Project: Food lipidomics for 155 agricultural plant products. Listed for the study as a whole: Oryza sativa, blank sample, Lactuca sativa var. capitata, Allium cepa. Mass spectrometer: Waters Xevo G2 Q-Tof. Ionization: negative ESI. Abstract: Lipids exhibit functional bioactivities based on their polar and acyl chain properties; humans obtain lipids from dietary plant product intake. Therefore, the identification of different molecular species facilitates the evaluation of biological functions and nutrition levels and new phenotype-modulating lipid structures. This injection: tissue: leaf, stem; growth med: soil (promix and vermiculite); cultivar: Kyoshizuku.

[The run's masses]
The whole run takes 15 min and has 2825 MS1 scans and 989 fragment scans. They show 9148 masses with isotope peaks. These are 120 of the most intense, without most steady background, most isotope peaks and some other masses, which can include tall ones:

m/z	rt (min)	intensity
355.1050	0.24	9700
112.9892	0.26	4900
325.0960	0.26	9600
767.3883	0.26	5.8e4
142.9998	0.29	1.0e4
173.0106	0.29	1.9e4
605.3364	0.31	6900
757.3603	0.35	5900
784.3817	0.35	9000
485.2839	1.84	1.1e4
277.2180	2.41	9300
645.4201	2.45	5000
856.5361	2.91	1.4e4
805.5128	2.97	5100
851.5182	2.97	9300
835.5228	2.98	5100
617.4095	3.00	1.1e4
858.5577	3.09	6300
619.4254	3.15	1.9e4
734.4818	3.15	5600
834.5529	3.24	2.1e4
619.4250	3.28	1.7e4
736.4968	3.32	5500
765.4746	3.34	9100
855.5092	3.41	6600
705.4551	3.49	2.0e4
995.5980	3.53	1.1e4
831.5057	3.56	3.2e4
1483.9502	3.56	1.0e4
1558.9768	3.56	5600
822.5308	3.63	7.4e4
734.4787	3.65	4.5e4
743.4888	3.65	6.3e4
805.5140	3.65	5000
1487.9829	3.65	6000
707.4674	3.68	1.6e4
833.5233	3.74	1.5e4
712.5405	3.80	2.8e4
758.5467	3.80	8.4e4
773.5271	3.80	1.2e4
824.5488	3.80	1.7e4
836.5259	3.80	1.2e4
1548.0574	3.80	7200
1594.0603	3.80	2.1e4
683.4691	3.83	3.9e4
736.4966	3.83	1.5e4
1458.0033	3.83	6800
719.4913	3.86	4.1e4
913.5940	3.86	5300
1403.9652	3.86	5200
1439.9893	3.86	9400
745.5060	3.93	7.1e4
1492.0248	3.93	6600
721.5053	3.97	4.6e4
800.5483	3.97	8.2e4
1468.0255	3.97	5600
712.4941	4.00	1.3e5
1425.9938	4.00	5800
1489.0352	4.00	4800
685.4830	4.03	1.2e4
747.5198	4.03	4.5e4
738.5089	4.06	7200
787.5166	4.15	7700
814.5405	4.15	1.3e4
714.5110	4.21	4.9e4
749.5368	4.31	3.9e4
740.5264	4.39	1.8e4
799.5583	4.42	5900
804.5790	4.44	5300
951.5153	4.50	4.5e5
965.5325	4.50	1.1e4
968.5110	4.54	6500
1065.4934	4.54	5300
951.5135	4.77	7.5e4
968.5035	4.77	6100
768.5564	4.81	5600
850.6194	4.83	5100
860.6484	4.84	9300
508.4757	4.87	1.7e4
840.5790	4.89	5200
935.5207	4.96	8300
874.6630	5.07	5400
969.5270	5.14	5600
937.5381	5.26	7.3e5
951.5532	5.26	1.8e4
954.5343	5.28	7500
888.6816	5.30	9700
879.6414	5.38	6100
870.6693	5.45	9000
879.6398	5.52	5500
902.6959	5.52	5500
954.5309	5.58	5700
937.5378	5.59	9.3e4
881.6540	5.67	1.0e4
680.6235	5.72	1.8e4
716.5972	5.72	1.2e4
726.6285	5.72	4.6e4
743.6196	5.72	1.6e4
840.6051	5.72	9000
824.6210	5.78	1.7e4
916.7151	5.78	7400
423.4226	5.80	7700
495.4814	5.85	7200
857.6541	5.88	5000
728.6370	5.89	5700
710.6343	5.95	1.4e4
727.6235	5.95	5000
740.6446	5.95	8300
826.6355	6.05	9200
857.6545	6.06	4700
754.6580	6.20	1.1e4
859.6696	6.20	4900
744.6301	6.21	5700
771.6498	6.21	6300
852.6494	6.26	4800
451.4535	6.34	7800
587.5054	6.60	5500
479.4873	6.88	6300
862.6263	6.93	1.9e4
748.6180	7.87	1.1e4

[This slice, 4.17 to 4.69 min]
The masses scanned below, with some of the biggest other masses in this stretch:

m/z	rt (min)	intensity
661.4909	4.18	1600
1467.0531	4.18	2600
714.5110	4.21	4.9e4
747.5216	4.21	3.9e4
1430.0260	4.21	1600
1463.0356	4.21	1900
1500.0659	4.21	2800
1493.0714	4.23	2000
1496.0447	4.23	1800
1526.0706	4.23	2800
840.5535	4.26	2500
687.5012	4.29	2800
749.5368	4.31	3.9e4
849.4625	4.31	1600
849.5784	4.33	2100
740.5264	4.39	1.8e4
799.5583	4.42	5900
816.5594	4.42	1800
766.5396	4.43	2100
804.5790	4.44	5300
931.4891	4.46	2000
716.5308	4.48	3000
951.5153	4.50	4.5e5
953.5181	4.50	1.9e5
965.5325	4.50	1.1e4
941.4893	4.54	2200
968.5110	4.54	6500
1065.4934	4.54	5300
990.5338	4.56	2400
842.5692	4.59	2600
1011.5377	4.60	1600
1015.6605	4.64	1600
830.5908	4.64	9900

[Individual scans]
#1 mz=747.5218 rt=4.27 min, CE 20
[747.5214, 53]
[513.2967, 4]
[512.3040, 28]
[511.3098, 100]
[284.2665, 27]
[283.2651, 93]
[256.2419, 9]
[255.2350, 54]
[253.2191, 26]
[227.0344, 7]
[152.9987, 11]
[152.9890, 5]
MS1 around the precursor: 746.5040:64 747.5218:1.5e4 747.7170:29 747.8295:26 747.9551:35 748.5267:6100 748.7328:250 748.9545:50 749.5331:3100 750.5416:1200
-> The ion is C40H76O10P-. Likely class: Glycerophospholipids. This scan alone may not settle the call.
Peak assignments: 253.2191: C16H29O2-; 255.2350: C16H31O2-; 283.2651: C18H35O2-; 747.5214: C40H76O10P- precursor

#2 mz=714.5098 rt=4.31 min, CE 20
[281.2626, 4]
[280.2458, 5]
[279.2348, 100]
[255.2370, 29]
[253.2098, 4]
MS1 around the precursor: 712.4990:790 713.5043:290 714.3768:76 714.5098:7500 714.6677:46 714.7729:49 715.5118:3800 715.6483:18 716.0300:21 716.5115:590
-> Ion C39H73NO8P-, likely [M-H]- of C39H74NO8P; structure open. Likely class: Glycerophospholipids. This scan alone may not settle the call.
Peak assignments: 279.2348: C18H31O2-

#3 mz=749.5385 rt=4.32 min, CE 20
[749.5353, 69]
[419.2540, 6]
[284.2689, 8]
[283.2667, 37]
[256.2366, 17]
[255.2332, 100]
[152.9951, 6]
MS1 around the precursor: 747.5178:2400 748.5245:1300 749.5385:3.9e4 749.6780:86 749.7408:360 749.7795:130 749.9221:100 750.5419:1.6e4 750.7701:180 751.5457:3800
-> Level 3: PG 16:0_18:0 | C40H79O10P | [M-H]-. The spectrum gives chain length, not branching or attachment site.
Peak assignments: 152.9951: C3H6O5P-; 255.2332: C16H31O2-; 283.2667: C18H35O2-; 749.5353: C40H78O10P- precursor

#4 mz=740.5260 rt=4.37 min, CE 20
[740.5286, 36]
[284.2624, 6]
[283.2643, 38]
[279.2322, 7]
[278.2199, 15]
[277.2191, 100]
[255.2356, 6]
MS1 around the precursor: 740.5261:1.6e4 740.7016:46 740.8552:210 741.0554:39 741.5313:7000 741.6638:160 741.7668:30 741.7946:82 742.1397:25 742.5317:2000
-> A weak lead: PE 36:3, C41H76NO8P, [M-H]-.
Peak assignments: 277.2191: C18H29O2-; 279.2322: C18H31O2-; 283.2643: C18H35O2-; 740.5286: C41H75NO8P- precursor

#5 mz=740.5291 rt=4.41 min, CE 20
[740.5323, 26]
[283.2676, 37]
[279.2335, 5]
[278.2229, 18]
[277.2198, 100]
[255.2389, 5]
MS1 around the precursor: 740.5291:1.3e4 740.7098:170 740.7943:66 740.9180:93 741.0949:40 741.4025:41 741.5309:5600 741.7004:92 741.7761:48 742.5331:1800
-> Ion C41H75NO8P-, likely [M-H]- of C41H76NO8P; structure open. Likely class: Glycerophospholipids. This scan alone may not settle the call.
Peak assignments: 277.2198: C18H29O2-; 279.2335: C18H31O2-; 740.5323: C41H75NO8P- precursor

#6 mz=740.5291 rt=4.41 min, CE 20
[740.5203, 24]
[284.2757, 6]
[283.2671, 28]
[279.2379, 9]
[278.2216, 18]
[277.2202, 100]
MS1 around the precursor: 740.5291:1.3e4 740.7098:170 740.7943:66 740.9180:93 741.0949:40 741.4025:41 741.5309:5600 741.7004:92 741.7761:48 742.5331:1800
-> The ion is C41H75NO8P-. This scan alone may not settle the call.

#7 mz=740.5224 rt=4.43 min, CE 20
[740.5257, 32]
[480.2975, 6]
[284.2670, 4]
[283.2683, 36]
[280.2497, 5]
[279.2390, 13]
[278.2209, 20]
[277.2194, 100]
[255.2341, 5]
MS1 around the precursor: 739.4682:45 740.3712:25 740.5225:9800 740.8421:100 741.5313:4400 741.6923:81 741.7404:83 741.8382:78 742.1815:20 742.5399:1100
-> Ion C41H75NO8P-, likely [M-H]- of C41H76NO8P; structure open. Likely class: Glycerophospholipids. This scan alone may not settle the call.
Peak assignments: 255.2341: C16H31O2-; 277.2194: C18H29O2-; 740.5257: C41H75NO8P- precursor

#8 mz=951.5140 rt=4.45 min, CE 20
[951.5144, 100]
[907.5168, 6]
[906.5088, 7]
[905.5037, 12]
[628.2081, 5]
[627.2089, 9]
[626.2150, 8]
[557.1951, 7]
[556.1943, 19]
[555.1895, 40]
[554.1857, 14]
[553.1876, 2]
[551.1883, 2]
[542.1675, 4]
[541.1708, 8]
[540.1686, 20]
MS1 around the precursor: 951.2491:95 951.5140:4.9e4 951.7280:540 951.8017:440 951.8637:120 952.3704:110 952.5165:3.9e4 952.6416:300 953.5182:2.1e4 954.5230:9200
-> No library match. No formula scored well. Precursor loses CO2 to 907.5168, CH2O2 to 905.5037.

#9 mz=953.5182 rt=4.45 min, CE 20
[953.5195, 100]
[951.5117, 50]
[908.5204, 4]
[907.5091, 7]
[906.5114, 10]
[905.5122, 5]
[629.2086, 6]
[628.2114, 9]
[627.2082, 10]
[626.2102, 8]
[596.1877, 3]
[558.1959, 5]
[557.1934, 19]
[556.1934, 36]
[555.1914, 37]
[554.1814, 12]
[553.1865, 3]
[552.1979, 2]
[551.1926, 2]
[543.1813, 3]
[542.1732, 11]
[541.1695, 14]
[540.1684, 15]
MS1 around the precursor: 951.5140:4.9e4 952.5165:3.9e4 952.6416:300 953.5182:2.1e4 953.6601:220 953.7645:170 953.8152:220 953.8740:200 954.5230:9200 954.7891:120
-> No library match. No formula scored well. Precursor loses CH2O2 to 907.5091, CH4S to 905.5122.

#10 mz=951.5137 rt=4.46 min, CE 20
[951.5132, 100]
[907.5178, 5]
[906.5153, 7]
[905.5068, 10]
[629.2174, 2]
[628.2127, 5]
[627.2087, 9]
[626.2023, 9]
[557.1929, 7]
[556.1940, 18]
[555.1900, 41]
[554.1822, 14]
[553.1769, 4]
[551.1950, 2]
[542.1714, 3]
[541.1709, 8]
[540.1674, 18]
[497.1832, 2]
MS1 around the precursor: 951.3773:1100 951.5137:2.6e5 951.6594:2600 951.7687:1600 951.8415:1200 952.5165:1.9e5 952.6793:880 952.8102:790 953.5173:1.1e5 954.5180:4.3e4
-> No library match. No formula scored well. Precursor loses CO2 to 907.5178, CH2O2 to 905.5068.

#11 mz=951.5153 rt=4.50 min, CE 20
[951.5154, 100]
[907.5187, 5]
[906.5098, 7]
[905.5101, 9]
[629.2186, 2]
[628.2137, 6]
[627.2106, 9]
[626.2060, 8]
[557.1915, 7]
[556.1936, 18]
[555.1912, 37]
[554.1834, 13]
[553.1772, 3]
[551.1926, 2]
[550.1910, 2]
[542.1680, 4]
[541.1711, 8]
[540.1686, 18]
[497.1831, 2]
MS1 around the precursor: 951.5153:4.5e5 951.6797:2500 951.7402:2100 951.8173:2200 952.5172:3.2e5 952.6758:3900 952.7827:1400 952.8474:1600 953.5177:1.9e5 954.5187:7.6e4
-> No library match. No formula scored well. Precursor loses CO2 to 907.5187, CH2O2 to 905.5101.

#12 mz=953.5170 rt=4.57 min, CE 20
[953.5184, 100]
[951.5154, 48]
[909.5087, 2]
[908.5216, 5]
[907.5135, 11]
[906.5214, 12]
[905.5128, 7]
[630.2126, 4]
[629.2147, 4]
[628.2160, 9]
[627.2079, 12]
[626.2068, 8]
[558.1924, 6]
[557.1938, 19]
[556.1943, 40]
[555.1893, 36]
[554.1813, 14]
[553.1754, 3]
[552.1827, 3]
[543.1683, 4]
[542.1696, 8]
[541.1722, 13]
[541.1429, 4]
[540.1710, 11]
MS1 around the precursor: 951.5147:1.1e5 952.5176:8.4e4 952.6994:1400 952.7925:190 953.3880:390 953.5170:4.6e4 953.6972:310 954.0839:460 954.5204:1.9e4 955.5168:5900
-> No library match. No formula scored well. Precursor loses CH2O2 to 907.5135, CH4S to 905.5128.

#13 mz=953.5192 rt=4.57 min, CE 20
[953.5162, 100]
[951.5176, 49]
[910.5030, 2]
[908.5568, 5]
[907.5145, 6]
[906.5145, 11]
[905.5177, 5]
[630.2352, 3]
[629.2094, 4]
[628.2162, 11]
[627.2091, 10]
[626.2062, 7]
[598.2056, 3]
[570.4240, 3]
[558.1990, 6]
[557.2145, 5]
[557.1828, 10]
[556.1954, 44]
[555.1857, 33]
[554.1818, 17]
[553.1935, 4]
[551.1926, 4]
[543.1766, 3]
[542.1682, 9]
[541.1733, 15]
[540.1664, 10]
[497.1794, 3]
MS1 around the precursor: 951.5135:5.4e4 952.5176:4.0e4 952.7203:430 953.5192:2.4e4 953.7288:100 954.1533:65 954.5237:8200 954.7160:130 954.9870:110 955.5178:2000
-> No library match. No formula scored well. Precursor loses CH2O2 to 907.5145, CH4S to 905.5177.

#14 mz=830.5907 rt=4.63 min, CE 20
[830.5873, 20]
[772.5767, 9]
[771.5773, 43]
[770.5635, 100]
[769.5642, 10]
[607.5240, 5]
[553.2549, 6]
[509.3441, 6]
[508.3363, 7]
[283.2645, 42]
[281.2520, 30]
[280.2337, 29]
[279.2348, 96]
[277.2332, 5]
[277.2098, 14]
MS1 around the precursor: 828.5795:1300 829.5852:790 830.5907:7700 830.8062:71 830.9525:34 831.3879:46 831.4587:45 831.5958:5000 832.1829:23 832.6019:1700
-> The ion is C45H85NO10P-. Likely class: Glycerophospholipids.
Peak assignments: 279.2348: C18H31O2-; 283.2645: C18H35O2-; 509.3441: C29H50O5P-; 607.5240: C38H72O3P-; 769.5642: C43H80NO8P-•; 771.5773: C43H82NO8P-•; 830.5873: C45H85NO10P- precursor

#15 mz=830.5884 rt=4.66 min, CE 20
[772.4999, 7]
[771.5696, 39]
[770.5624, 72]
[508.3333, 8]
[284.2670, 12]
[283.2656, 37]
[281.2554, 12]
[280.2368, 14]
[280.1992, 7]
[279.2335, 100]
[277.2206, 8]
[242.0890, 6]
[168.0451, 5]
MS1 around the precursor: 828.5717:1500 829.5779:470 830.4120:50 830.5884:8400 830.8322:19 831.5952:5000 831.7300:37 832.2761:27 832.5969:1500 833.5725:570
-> The ion is C45H85NO10P-. This scan alone may not settle the call. Much of the strong signal is not assigned to this ion.

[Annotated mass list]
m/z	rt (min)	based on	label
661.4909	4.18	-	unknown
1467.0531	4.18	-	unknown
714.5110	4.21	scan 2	probably C39H74NO8P [M-H]-
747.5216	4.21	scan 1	probably C40H76O10P-
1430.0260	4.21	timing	probably [2M-H]- of the molecule that gives 714.5110 (C39H74NO8P)
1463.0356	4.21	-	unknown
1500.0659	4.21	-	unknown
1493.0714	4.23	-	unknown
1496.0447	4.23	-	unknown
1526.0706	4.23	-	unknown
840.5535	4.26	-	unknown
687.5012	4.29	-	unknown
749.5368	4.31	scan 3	PG 16:0_18:0 or its isomer BMP, C40H79O10P [M-H]-
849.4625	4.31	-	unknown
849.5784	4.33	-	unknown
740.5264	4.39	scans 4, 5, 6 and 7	tentatively PE 36:3, C41H76NO8P [M-H]-
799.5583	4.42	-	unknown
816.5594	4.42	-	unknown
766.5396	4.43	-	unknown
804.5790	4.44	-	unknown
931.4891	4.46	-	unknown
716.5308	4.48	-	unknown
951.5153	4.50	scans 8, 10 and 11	unknown
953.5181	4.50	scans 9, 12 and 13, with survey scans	probably an isotope peak of 951.5153
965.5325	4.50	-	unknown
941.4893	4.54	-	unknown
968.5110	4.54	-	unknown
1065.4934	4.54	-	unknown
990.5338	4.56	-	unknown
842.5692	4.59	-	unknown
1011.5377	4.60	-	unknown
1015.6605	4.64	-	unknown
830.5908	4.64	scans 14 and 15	C45H85NO10P-

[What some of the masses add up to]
- At 4.21 min, 2 masses probably come from one molecule, C39H74NO8P: 714.5110 [M-H]- and 1430.0260 [2M-H]-.